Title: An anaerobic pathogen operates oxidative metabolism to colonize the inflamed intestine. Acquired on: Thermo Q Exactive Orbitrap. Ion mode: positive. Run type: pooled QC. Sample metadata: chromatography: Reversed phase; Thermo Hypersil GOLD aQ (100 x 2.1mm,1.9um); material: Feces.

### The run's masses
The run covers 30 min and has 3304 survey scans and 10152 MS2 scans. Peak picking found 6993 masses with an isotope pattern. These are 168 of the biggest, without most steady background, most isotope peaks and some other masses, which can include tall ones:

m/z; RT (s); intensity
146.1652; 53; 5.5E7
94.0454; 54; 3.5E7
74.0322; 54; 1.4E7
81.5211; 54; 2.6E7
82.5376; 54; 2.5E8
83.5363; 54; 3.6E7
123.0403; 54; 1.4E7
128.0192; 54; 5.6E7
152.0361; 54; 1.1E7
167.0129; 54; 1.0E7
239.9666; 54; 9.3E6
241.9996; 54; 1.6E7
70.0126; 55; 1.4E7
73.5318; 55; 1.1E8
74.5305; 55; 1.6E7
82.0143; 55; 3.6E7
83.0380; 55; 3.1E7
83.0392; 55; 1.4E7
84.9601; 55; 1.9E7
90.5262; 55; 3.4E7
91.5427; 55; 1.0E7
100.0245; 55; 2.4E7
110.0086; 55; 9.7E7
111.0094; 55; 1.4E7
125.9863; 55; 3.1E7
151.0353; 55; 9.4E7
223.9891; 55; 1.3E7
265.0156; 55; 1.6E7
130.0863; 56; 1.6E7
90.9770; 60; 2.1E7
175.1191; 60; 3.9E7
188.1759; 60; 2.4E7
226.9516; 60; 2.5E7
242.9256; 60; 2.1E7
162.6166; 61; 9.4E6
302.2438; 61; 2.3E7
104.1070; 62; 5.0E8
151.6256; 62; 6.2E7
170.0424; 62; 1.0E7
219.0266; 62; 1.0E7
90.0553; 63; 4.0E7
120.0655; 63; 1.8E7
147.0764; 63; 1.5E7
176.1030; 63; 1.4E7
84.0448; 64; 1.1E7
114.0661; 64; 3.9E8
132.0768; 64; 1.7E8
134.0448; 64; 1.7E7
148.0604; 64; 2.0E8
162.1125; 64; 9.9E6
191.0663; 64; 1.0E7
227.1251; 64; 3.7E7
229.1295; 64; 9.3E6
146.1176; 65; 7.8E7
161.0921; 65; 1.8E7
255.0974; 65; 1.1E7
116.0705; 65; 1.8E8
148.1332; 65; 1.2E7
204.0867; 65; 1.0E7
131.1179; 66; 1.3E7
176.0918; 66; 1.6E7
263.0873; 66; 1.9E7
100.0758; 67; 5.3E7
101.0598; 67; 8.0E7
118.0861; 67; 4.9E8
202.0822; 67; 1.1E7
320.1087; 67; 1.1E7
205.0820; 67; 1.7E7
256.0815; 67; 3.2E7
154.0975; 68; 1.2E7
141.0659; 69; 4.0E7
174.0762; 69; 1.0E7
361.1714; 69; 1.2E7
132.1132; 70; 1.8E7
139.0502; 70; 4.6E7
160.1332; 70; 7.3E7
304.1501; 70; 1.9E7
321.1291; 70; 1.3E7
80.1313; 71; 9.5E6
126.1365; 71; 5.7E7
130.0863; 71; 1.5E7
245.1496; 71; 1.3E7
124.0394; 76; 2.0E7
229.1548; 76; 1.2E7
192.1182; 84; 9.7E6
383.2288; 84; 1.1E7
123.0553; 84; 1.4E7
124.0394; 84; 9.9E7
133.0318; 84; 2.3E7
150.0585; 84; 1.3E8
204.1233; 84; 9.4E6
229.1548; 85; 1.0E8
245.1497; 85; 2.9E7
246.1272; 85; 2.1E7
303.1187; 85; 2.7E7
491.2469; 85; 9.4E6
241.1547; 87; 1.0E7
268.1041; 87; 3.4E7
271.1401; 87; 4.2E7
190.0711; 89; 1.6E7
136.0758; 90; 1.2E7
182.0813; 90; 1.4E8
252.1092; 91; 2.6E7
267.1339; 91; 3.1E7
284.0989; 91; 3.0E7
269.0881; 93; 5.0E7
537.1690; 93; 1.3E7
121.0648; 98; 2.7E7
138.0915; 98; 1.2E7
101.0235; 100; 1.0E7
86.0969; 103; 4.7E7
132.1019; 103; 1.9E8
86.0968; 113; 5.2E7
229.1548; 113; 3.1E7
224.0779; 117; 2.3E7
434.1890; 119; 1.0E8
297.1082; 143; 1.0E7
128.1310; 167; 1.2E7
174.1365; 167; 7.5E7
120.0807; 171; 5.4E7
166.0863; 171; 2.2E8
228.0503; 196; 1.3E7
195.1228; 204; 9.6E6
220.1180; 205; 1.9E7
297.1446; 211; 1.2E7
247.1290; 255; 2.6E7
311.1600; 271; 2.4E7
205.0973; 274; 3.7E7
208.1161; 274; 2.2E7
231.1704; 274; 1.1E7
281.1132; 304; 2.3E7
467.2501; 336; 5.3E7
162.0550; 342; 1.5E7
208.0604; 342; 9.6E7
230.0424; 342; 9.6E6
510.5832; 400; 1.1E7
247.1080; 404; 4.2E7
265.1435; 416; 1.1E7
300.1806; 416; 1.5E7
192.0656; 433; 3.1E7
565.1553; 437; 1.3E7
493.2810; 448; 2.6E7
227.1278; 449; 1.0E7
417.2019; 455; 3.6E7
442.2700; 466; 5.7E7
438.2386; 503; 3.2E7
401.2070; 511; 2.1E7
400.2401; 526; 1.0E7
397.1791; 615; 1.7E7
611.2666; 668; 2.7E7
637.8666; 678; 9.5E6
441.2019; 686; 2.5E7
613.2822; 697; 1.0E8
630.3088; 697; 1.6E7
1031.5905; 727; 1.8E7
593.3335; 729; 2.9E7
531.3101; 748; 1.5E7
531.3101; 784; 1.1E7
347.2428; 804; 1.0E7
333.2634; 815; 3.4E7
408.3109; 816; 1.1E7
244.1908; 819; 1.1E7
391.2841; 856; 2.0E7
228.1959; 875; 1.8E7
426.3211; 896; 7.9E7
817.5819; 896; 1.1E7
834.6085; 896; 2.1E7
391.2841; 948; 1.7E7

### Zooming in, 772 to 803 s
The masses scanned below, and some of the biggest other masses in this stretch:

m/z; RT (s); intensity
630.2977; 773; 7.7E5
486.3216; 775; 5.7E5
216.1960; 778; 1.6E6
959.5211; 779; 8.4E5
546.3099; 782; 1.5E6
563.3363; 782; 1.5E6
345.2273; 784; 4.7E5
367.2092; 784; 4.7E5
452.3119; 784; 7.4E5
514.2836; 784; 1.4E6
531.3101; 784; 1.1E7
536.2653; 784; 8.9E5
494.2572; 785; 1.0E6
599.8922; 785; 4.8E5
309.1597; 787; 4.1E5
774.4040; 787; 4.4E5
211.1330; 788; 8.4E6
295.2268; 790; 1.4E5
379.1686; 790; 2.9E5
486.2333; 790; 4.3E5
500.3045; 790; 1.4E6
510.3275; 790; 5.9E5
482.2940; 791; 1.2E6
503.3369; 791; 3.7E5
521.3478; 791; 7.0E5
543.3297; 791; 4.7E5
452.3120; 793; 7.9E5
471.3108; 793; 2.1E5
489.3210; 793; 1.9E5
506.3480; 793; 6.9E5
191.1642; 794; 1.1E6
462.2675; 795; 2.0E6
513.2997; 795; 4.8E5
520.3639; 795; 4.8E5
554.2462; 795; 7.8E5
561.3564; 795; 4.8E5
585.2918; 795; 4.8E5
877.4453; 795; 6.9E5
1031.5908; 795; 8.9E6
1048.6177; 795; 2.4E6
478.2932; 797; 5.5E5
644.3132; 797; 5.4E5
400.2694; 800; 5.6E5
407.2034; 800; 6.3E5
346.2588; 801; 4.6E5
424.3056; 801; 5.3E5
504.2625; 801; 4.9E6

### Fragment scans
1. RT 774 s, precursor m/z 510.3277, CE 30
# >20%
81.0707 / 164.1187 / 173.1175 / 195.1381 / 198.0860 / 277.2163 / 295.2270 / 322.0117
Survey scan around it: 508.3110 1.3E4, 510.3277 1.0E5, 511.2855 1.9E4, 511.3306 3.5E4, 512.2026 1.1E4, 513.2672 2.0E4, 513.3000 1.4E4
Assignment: Ion formula probably C24H48NO10+. (p = 0.68).
Annotated peaks:
  m/z 81.0707 C6H9+
  m/z 164.1187 C11H16O+•
  m/z 173.1175 C9H17O3+
  m/z 195.1381 C12H19O2+
  m/z 277.2163 C18H29O2+

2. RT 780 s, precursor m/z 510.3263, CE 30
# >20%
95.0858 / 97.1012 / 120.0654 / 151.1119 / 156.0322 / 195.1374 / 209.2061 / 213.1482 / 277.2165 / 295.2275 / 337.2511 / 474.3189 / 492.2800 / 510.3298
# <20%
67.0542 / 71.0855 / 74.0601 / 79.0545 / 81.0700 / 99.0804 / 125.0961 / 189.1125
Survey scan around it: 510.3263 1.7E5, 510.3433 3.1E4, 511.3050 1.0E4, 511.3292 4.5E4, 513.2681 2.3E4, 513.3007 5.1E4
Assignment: Ion formula probably C24H48NO10+. A better scan would help confirm this. (p = 0.72).
Annotated peaks:
  m/z 67.0542 C5H7+
  m/z 71.0855 C5H11+
  m/z 74.0601 C3H8NO+
  m/z 79.0545 C6H7+
  m/z 81.0700 C6H9+
  m/z 95.0858 C7H11+
  m/z 97.1012 C7H13+
  m/z 99.0804 C6H11O+
  m/z 120.0654 C4H10NO3+
  m/z 125.0961 C8H13O+
  m/z 151.1119 C10H15O+
  m/z 189.1125 C9H17O4+
  m/z 195.1374 C12H19O2+
  m/z 213.1482 C12H21O3+
  m/z 277.2165 C18H29O2+
  m/z 510.3298 C24H48NO10+ precursor

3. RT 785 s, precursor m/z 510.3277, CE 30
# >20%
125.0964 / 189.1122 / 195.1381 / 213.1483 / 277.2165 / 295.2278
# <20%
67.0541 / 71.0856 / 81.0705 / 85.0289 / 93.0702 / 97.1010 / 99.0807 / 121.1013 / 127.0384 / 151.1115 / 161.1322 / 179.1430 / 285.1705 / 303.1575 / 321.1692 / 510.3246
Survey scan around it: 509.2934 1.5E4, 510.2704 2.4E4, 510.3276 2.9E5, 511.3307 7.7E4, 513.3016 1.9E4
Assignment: Likely formula C24H44O10 ([M+NH4]+, ion C24H48NO10+). (p = 0.96).
Annotated peaks:
  m/z 67.0541 C5H7+
  m/z 71.0856 C5H11+
  m/z 81.0705 C6H9+
  m/z 85.0289 C4H5O2+
  m/z 93.0702 C7H9+
  m/z 97.1010 C7H13+
  m/z 99.0807 C6H11O+
  m/z 121.1013 C9H13+
  m/z 125.0964 C8H13O+
  m/z 127.0384 C6H7O3+
  m/z 151.1115 C10H15O+
  m/z 161.1322 C12H17+
  m/z 179.1430 C12H19O+
  m/z 189.1122 C9H17O4+
  m/z 195.1381 C12H19O2+
  m/z 213.1483 C12H21O3+
  m/z 277.2165 C18H29O2+
  m/z 510.3246 C24H48NO10+ precursor

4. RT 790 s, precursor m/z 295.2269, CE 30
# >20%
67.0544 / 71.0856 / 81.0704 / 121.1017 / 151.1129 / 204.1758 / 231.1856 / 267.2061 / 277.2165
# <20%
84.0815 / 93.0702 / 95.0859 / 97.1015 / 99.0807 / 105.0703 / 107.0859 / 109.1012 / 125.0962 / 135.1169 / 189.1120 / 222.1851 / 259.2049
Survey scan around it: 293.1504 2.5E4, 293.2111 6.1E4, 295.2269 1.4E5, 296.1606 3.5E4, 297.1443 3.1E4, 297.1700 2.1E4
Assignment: Precursor loses H2O to 277.2165, 2 H2O to 259.2049. Low-mass fragments fit 135.1169 C10H15+, 125.0962 C8H13O+, 121.1017 C9H13+, 109.1012 C8H13+, 107.0859 C8H11+, 105.0703 C8H9+, 99.0807 C6H11O+, 97.1015 C7H13+, 95.0859 C7H11+, 93.0702 C7H9+, 81.0704 C6H9+, 71.0856 C5H11+, 67.0544 C5H7+.

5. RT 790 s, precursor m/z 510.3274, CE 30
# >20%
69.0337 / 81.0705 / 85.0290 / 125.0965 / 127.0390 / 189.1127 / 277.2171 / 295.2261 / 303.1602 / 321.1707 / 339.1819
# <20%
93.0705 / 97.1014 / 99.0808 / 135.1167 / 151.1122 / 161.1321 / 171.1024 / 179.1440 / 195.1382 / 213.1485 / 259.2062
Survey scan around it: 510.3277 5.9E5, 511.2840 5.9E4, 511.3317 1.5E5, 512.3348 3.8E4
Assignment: Likely formula C24H44O10 ([M+NH4]+, ion C24H48NO10+). (p = 0.96).
Annotated peaks:
  m/z 69.0337 C4H5O+
  m/z 81.0705 C6H9+
  m/z 85.0290 C4H5O2+
  m/z 93.0705 C7H9+
  m/z 97.1014 C7H13+
  m/z 99.0808 C6H11O+
  m/z 125.0965 C8H13O+
  m/z 127.0390 C6H7O3+
  m/z 135.1167 C10H15+
  m/z 151.1122 C10H15O+
  m/z 161.1321 C12H17+
  m/z 171.1024 C9H15O3+
  m/z 179.1440 C12H19O+
  m/z 189.1127 C9H17O4+
  m/z 195.1382 C12H19O2+
  m/z 213.1485 C12H21O3+
  m/z 259.2062 C18H27O+
  m/z 277.2171 C18H29O2+

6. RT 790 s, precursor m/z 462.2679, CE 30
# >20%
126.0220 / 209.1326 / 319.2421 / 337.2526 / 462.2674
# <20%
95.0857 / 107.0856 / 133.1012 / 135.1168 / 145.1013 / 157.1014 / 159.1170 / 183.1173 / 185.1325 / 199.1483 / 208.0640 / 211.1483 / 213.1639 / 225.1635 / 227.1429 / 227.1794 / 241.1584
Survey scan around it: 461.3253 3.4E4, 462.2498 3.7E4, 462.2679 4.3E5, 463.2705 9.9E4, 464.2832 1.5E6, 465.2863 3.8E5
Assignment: Ion formula probably C26H40NO4S+. (p = 0.64).
Annotated peaks:
  m/z 95.0857 C7H11+
  m/z 107.0856 C8H11+
  m/z 126.0220 C2H8NO3S+
  m/z 133.1012 C10H13+
  m/z 135.1168 C10H15+
  m/z 145.1013 C11H13+
  m/z 157.1014 C12H13+
  m/z 159.1170 C12H15+
  m/z 183.1173 C14H15+
  m/z 185.1325 C14H17+
  m/z 199.1483 C15H19+
  m/z 208.0640 C7H14NO4S+
  m/z 209.1326 C16H17+
  m/z 211.1483 C16H19+
  m/z 213.1639 C16H21+
  m/z 225.1635 C17H21+
  m/z 227.1429 C16H19O+
  m/z 227.1794 C17H23+
  m/z 241.1584 C17H21O+
  m/z 319.2421 C24H31+
  m/z 337.2526 C24H33O+
  m/z 462.2674 C26H40NO4S+ precursor

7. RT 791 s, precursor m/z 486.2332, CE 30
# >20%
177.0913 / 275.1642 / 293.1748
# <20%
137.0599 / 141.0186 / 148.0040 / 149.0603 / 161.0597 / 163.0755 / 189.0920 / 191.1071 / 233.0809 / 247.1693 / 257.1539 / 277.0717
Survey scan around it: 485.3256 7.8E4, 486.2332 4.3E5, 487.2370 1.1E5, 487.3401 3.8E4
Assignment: Likely formula C23H32O10 ([M+NH4]+, ion C23H36NO10+). (p = 0.96).
Annotated peaks:
  m/z 137.0599 C8H9O2+
  m/z 141.0186 C6H5O4+
  m/z 149.0603 C9H9O2+
  m/z 161.0597 C10H9O2+
  m/z 163.0755 C10H11O2+
  m/z 177.0913 C11H13O2+
  m/z 189.0920 C12H13O2+
  m/z 191.1071 C12H15O2+
  m/z 233.0809 C13H13O4+
  m/z 247.1693 C16H23O2+
  m/z 257.1539 C17H21O2+
  m/z 275.1642 C17H23O3+
  m/z 293.1748 C17H25O4+

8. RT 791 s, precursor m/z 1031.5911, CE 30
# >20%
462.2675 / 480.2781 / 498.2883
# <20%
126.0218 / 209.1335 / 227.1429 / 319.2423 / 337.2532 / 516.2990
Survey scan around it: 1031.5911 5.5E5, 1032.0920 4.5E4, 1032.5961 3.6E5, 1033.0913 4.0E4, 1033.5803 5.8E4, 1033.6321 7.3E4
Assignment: The ion is C52H91N2O14S2+. (p = 1.00). Likely class: Steroids and steroid derivatives.
Annotated peaks:
  m/z 126.0218 C2H8NO3S+
  m/z 209.1335 C16H17+
  m/z 227.1429 C16H19O+
  m/z 462.2675 C26H40NO4S+
  m/z 480.2781 C26H42NO5S+
  m/z 498.2883 C26H44NO6S+
  m/z 516.2990 C26H46NO7S+

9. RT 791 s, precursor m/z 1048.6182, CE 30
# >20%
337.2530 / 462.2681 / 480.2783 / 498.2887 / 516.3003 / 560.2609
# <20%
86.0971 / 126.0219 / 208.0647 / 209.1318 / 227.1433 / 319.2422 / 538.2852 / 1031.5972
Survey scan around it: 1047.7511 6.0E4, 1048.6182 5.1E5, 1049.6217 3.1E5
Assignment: The ion is C52H94N3O14S2+. Another ion of the same compound would help confirm this. (p = 0.98).
Annotated peaks:
  m/z 86.0971 C5H12N+
  m/z 126.0219 C2H8NO3S+
  m/z 208.0647 C7H14NO4S+
  m/z 227.1433 C16H19O+
  m/z 462.2681 C26H40NO4S+
  m/z 480.2783 C26H42NO5S+
  m/z 498.2887 C26H44NO6S+

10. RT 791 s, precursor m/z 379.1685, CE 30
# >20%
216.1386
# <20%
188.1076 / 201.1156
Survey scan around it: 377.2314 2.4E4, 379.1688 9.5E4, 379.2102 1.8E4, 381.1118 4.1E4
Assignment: Ion formula probably C19H27N2O4S+. (p = 0.77). Likely class: Carboxylic acids and derivatives.
Annotated peaks:
  m/z 188.1076 C12H14NO+
  m/z 201.1156 C13H15NO+•
  m/z 216.1386 C14H18NO+

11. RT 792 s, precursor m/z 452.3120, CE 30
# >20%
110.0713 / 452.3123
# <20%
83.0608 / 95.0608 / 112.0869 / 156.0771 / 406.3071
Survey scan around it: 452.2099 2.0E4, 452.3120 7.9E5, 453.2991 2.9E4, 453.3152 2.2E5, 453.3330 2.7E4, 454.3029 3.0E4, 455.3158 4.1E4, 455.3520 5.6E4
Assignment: Likely formula C24H41N3O5 ([M+H]+, ion C24H42N3O5+). (p = 0.94). Likely class: Carboxylic acids and derivatives.
Annotated peaks:
  m/z 83.0608 C4H7N2+
  m/z 95.0608 C5H7N2+
  m/z 110.0713 C5H8N3+
  m/z 112.0869 C5H10N3+
  m/z 156.0771 C6H10N3O2+
  m/z 406.3071 C23H40N3O3+ (CH2O2 lost)
  m/z 452.3123 C24H42N3O5+ precursor
Chance of each structure for C24H41N3O5 [M+H]+:
  O=C(O)CCCCCCCCCCCCCCCCC(=O)NC(Cc1cnc[nH]1)C(=O)O (in silico): 0.12
  O=C(CCCCCCCC1OC1CCCCCCCCO)NC(Cc1cnc[nH]1)C(=O)O (in silico): 0.04
  none of these: 0.84

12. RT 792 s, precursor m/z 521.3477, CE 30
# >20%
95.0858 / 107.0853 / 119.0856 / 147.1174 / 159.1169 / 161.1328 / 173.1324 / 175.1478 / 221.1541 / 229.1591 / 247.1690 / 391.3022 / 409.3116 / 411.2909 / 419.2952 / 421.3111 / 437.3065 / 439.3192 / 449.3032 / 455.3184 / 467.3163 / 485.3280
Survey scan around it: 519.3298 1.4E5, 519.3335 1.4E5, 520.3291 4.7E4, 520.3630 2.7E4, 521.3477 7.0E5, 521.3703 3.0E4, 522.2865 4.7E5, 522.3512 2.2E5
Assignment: [M+H]+ of C30H48O7; a weak lead is Platicodigenin, CC1(C)CCC2(C(=O)O)C(O)CC3(C)C(=CCC4C5(C)CC(O)C(O)C(CO)(CO)C5CCC43C)C2C1 or something close to it. (p = 0.50).
Annotated peaks:
  m/z 95.0858 C7H11+
  m/z 107.0853 C8H11+
  m/z 119.0856 C9H11+
  m/z 147.1174 C11H15+
  m/z 159.1169 C12H15+
  m/z 161.1328 C12H17+
  m/z 173.1324 C13H17+
  m/z 175.1478 C13H19+
  m/z 221.1541 C14H21O2+
  m/z 229.1591 C16H21O+
  m/z 247.1690 C16H23O2+
  m/z 409.3116 C28H41O2+
  m/z 411.2909 C27H39O3+
  m/z 419.2952 C29H39O2+
  m/z 421.3111 C29H41O2+
  m/z 437.3065 C29H41O3+
  m/z 467.3163 C30H43O4+ (3 H2O lost)
  m/z 485.3280 C30H45O5+ (2 H2O lost)

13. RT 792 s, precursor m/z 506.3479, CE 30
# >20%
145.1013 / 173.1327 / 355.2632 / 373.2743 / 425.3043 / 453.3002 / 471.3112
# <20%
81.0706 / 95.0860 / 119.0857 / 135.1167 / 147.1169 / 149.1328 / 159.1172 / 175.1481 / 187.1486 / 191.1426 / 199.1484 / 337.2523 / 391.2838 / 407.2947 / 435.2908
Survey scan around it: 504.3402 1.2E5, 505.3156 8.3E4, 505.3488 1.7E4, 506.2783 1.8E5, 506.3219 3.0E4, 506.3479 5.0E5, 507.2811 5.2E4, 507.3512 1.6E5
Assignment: The ion is C29H48NO6+. (p = 1.00).
Annotated peaks:
  m/z 81.0706 C6H9+
  m/z 95.0860 C7H11+
  m/z 119.0857 C9H11+
  m/z 135.1167 C10H15+
  m/z 145.1013 C11H13+
  m/z 147.1169 C11H15+
  m/z 149.1328 C11H17+
  m/z 159.1172 C12H15+
  m/z 173.1327 C13H17+
  m/z 175.1481 C13H19+
  m/z 187.1486 C14H19+
  m/z 191.1426 C13H19O+
  m/z 199.1484 C15H19+
  m/z 355.2632 C24H35O2+
  m/z 373.2743 C24H37O3+
  m/z 391.2838 C24H39O4+
  m/z 407.2947 C28H39O2+
  m/z 425.3043 C28H41O3+
  m/z 435.2908 C29H39O3+
  m/z 453.3002 C29H41O4+ (2 H2O + NH3 lost)
  m/z 471.3112 C29H43O5+ (H2O + NH3 lost)

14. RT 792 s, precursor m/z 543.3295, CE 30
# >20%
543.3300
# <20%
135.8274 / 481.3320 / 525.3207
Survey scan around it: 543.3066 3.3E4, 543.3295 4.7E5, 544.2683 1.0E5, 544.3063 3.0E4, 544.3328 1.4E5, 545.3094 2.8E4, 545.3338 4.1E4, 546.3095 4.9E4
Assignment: Appears at about the same time as scan 12, and the two masses fit one molecule, C30H48O7, as [M+H]+ there and [M+Na]+ here. That would make the ion C30H48NaO7+.
Annotated peaks:
  m/z 525.3207 C30H46NaO6+ (H2O lost)
  m/z 543.3300 C30H48NaO7+ precursor
Chance of each structure for C30H48O7 [M+Na]+:
  Cucurbitacin IIb, CC(C)(O)CCC(=O)C(C)(O)C1C(O)CC2(C)C3CC=C4C(CC(O)C(O)C4(C)C)C3(C)C(=O)CC12C: 0.15
  CC(C)(O)CCC(=O)C(C)(O)C1C(O)CC2(C)C3CC=C4C(CCC(O)C4(C)C)C3(CO)C(=O)CC12C: 0.03
  none of these: 0.82

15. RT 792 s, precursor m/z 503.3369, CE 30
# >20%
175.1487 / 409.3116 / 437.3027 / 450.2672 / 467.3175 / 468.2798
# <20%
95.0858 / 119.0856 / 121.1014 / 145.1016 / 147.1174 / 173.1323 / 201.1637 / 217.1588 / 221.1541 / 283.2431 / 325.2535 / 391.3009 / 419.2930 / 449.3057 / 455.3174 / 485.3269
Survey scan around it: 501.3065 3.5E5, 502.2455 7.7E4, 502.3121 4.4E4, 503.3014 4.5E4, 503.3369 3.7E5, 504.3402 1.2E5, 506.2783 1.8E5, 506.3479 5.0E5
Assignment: Elutes with scan 12, and the two masses fit one molecule, C30H48O7, as [M+H]+ there and [M+H-H2O]+ here. That would make the ion C30H47O6+.
Annotated peaks:
  m/z 95.0858 C7H11+
  m/z 119.0856 C9H11+
  m/z 121.1014 C9H13+
  m/z 145.1016 C11H13+
  m/z 147.1174 C11H15+
  m/z 173.1323 C13H17+
  m/z 175.1487 C13H19+
  m/z 201.1637 C15H21+
  m/z 217.1588 C15H21O+
  m/z 221.1541 C14H21O2+
  m/z 283.2431 C21H31+
  m/z 325.2535 C23H33O+
  m/z 391.3009 C28H39O+
  m/z 409.3116 C28H41O2+ (C2H6O4 lost)
  m/z 449.3057 C30H41O3+ (3 H2O lost)
  m/z 455.3174 C29H43O4+ (CH4O2 lost)
  m/z 467.3175 C30H43O4+ (2 H2O lost)
  m/z 485.3269 C30H45O5+ (H2O lost)

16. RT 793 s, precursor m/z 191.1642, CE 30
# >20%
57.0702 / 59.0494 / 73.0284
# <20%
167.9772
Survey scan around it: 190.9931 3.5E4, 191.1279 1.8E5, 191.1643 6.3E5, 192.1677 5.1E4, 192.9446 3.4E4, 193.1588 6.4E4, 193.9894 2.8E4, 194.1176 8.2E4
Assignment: Likely formula C10H22O3 ([M+H]+, ion C10H23O3+). (p = 0.96). Likely class: Organooxygen compounds.
Annotated peaks:
  m/z 57.0702 C4H9+
  m/z 59.0494 C3H7O+
  m/z 73.0284 C3H5O2+
Chance of each structure for C10H22O3 [M+H]+:
  1-(1-butoxypropan-2-yloxy)propan-2-ol, CCCCOCC(C)OCC(C)O: 0.22
  2-(2-butoxypropoxy)propan-1-ol, CCCCOC(C)COC(C)CO: 0.06
  3-(3-butoxypropoxy)propan-1-ol, CCCCOCCCOCCCO (in silico): 0.04
  none of these: 0.68

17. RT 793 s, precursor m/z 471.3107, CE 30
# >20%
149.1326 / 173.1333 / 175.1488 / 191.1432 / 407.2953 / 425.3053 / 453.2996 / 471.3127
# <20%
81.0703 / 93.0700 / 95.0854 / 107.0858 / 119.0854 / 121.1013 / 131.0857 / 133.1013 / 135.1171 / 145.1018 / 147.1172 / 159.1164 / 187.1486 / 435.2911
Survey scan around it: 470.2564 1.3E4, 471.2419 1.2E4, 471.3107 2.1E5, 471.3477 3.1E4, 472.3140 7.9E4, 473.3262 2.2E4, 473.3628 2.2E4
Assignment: Appears at about the same time as scan 13, and the two masses fit one molecule, C29H44O6, as [M+NH4]+ there and [M+H-H2O]+ here. That would make the ion C29H43O5+.
Annotated peaks:
  m/z 81.0703 C6H9+
  m/z 93.0700 C7H9+
  m/z 95.0854 C7H11+
  m/z 107.0858 C8H11+
  m/z 119.0854 C9H11+
  m/z 121.1013 C9H13+
  m/z 131.0857 C10H11+
  m/z 133.1013 C10H13+
  m/z 135.1171 C10H15+
  m/z 145.1018 C11H13+
  m/z 147.1172 C11H15+
  m/z 149.1326 C11H17+
  m/z 159.1164 C12H15+
  m/z 173.1333 C13H17+
  m/z 175.1488 C13H19+
  m/z 187.1486 C14H19+
  m/z 191.1432 C13H19O+
  m/z 407.2953 C28H39O2+ (CH2O2 + H2O lost)
  m/z 425.3053 C28H41O3+ (CH2O2 lost)
  m/z 435.2911 C29H39O3+ (2 H2O lost)
  m/z 453.2996 C29H41O4+ (H2O lost)
  m/z 471.3127 C29H43O5+ precursor

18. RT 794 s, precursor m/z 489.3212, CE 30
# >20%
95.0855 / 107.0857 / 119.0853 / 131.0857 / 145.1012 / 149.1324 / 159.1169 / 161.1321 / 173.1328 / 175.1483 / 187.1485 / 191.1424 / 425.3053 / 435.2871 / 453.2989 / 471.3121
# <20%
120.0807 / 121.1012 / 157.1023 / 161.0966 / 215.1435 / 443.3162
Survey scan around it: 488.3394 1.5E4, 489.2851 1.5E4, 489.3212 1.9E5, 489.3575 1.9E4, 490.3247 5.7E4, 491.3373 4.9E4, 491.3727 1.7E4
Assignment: Appears at about the same time as scan 13, and together they fit one molecule, C29H44O6, as [M+NH4]+ there and [M+H]+ here. The ion is then C29H45O6+.
Annotated peaks:
  m/z 95.0855 C7H11+
  m/z 107.0857 C8H11+
  m/z 119.0853 C9H11+
  m/z 121.1012 C9H13+
  m/z 131.0857 C10H11+
  m/z 145.1012 C11H13+
  m/z 149.1324 C11H17+
  m/z 157.1023 C12H13+
  m/z 159.1169 C12H15+
  m/z 161.0966 C11H13O+
  m/z 161.1321 C12H17+
  m/z 173.1328 C13H17+
  m/z 175.1483 C13H19+
  m/z 187.1485 C14H19+
  m/z 191.1424 C13H19O+
  m/z 215.1435 C15H19O+
  m/z 425.3053 C28H41O3+ (CH2O2 + H2O lost)
  m/z 443.3162 C28H43O4+ (CH2O2 lost)
  m/z 453.2989 C29H41O4+ (2 H2O lost)
  m/z 471.3121 C29H43O5+ (H2O lost)

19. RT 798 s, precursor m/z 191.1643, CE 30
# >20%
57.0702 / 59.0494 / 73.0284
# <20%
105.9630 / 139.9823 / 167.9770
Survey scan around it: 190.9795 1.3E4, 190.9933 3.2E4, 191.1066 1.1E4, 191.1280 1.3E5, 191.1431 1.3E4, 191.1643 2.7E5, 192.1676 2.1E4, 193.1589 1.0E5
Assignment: Likely formula C10H22O3 ([M+H]+, ion C10H23O3+). (p = 0.94). Likely class: Organooxygen compounds.
Annotated peaks:
  m/z 57.0702 C4H9+
  m/z 59.0494 C3H7O+
  m/z 73.0284 C3H5O2+
Chance of each structure for C10H22O3 [M+H]+:
  1-(1-butoxypropan-2-yloxy)propan-2-ol, CCCCOCC(C)OCC(C)O: 0.22
  2-(2-butoxypropoxy)propan-1-ol, CCCCOC(C)COC(C)CO: 0.06
  3-(3-butoxypropoxy)propan-1-ol, CCCCOCCCOCCCO (in silico): 0.04
  none of these: 0.68

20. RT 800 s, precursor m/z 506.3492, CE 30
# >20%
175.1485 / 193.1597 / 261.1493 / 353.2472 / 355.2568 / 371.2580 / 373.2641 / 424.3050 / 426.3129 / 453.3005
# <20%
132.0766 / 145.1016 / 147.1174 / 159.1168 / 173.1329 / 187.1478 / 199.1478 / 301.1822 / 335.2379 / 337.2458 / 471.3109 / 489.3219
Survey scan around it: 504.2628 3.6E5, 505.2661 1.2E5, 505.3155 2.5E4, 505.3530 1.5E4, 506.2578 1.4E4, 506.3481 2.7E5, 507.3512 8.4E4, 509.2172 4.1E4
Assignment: The ion is C29H48NO6+. (p = 1.00).
Annotated peaks:
  m/z 145.1016 C11H13+
  m/z 147.1174 C11H15+
  m/z 159.1168 C12H15+
  m/z 173.1329 C13H17+
  m/z 175.1485 C13H19+
  m/z 187.1478 C14H19+
  m/z 193.1597 C13H21O+
  m/z 199.1478 C15H19+
  m/z 261.1493 C16H21O3+
  m/z 371.2580 C24H35O3+
  m/z 424.3050 C24H42NO5+ (C5H6O lost)
  m/z 426.3129 C28H42O3+•
  m/z 453.3005 C29H41O4+ (2 H2O + NH3 lost)
  m/z 471.3109 C29H43O5+ (H2O + NH3 lost)
  m/z 489.3219 C29H45O6+ (NH3 lost)

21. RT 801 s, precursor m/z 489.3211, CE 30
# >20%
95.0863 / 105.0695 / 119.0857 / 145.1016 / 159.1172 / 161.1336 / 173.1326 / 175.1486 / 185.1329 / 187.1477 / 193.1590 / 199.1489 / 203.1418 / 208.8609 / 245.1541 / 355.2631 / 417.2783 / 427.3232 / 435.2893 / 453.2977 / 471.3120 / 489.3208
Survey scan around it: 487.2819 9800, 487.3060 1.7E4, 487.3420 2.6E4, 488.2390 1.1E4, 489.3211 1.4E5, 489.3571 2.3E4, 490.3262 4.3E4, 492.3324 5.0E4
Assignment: Elutes with scan 13, and together they fit one molecule, C29H44O6, as [M+NH4]+ there and [M+H]+ here. The ion is then C29H45O6+.
Annotated peaks:
  m/z 95.0863 C7H11+
  m/z 105.0695 C8H9+
  m/z 119.0857 C9H11+
  m/z 145.1016 C11H13+
  m/z 159.1172 C12H15+
  m/z 161.1336 C12H17+
  m/z 173.1326 C13H17+
  m/z 175.1486 C13H19+
  m/z 185.1329 C14H17+
  m/z 187.1477 C14H19+
  m/z 193.1590 C13H21O+
  m/z 199.1489 C15H19+
  m/z 245.1541 C16H21O2+
  m/z 355.2631 C24H35O2+
  m/z 417.2783 C29H37O2+
  m/z 435.2893 C29H39O3+ (3 H2O lost)
  m/z 471.3120 C29H43O5+ (H2O lost)
  m/z 489.3208 C29H45O6+ precursor

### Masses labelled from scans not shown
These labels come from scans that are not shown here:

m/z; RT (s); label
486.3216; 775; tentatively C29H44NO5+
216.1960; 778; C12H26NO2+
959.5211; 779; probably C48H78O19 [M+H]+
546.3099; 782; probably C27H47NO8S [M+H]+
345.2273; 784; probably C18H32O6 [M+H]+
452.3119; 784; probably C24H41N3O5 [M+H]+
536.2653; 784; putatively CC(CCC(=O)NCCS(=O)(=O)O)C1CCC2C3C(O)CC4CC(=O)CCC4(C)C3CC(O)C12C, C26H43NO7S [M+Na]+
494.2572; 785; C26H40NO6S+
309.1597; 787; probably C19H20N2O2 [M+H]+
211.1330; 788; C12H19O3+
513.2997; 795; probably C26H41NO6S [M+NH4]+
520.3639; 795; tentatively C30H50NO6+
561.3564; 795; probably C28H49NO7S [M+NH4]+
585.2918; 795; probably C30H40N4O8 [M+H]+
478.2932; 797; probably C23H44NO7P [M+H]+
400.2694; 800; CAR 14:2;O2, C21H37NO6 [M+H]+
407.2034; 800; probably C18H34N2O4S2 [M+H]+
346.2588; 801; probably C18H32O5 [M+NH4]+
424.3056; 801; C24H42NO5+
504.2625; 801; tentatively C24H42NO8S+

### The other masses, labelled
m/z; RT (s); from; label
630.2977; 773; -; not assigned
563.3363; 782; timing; probably [M+NH4]+ of the molecule that gives 546.3099 (C27H47NO8S)
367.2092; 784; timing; probably [M+Na]+ of the molecule that gives 345.2273 (C18H32O6)
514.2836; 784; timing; probably [M+H]+ of the molecule that gives 536.2653 (C26H43NO7S)
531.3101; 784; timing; probably [M+NH4]+ of the molecule that gives 536.2653 (C26H43NO7S)
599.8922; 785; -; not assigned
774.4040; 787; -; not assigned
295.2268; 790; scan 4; not assigned
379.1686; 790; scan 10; tentatively C19H27N2O4S+
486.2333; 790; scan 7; probably C23H32O10 [M+NH4]+
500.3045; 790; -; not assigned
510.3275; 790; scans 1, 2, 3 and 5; probably C24H44O10 [M+NH4]+
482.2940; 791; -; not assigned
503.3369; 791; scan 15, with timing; probably [M+H-H2O]+ of the molecule that gives 521.3478 (tentatively Platicodigenin or an isomer)
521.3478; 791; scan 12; tentatively Platicodigenin or an isomer, C30H48O7 [M+H]+
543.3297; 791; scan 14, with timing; probably [M+Na]+ of the molecule that gives 521.3478 (tentatively Platicodigenin or an isomer)
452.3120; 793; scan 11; probably C24H41N3O5 [M+H]+
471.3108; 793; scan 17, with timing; probably [M+H-H2O]+ of the molecule that gives 506.3480 (C29H44O6)
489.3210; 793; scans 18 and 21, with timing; probably [M+H]+ of the molecule that gives 506.3480 (C29H44O6)
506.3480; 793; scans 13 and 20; C29H48NO6+, which with 489.3210 and 471.3108 fits [M+NH4]+ of C29H44O6
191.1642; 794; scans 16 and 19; probably C10H22O3 [M+H]+
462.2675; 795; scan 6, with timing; C26H40NO4S+, probably an in-source fragment of the molecule that gives 1031.5908 (C52H91N2O14S2+)
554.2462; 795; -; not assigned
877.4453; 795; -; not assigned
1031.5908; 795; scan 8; C52H91N2O14S2+
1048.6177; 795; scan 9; probably C52H94N3O14S2+
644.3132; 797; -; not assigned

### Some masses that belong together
- At 782 s, 2 masses probably come from one molecule, C27H47NO8S: 546.3099 [M+H]+ and 563.3363 [M+NH4]+.
- At 784 s, 3 masses probably come from one molecule, putatively CC(CCC(=O)NCCS(=O)(=O)O)C1CCC2C3C(O)CC4CC(=O)CCC4(C)C3CC(O)C12C (C26H43NO7S): 536.2653 [M+Na]+, 514.2836 [M+H]+ and 531.3101 [M+NH4]+.
- At 784 s, 2 masses probably come from one molecule, C18H32O6: 345.2273 [M+H]+ and 367.2092 [M+Na]+.
- At 791 s, 3 masses probably come from one molecule, tentatively Platicodigenin or an isomer (C30H48O7): 521.3478 [M+H]+, 543.3297 [M+Na]+ and 503.3369 [M+H-H2O]+.
- At 793 s, 3 masses probably come from one molecule, C29H44O6: 506.3480 [M+NH4]+, 489.3210 [M+H]+ and 471.3108 [M+H-H2O]+.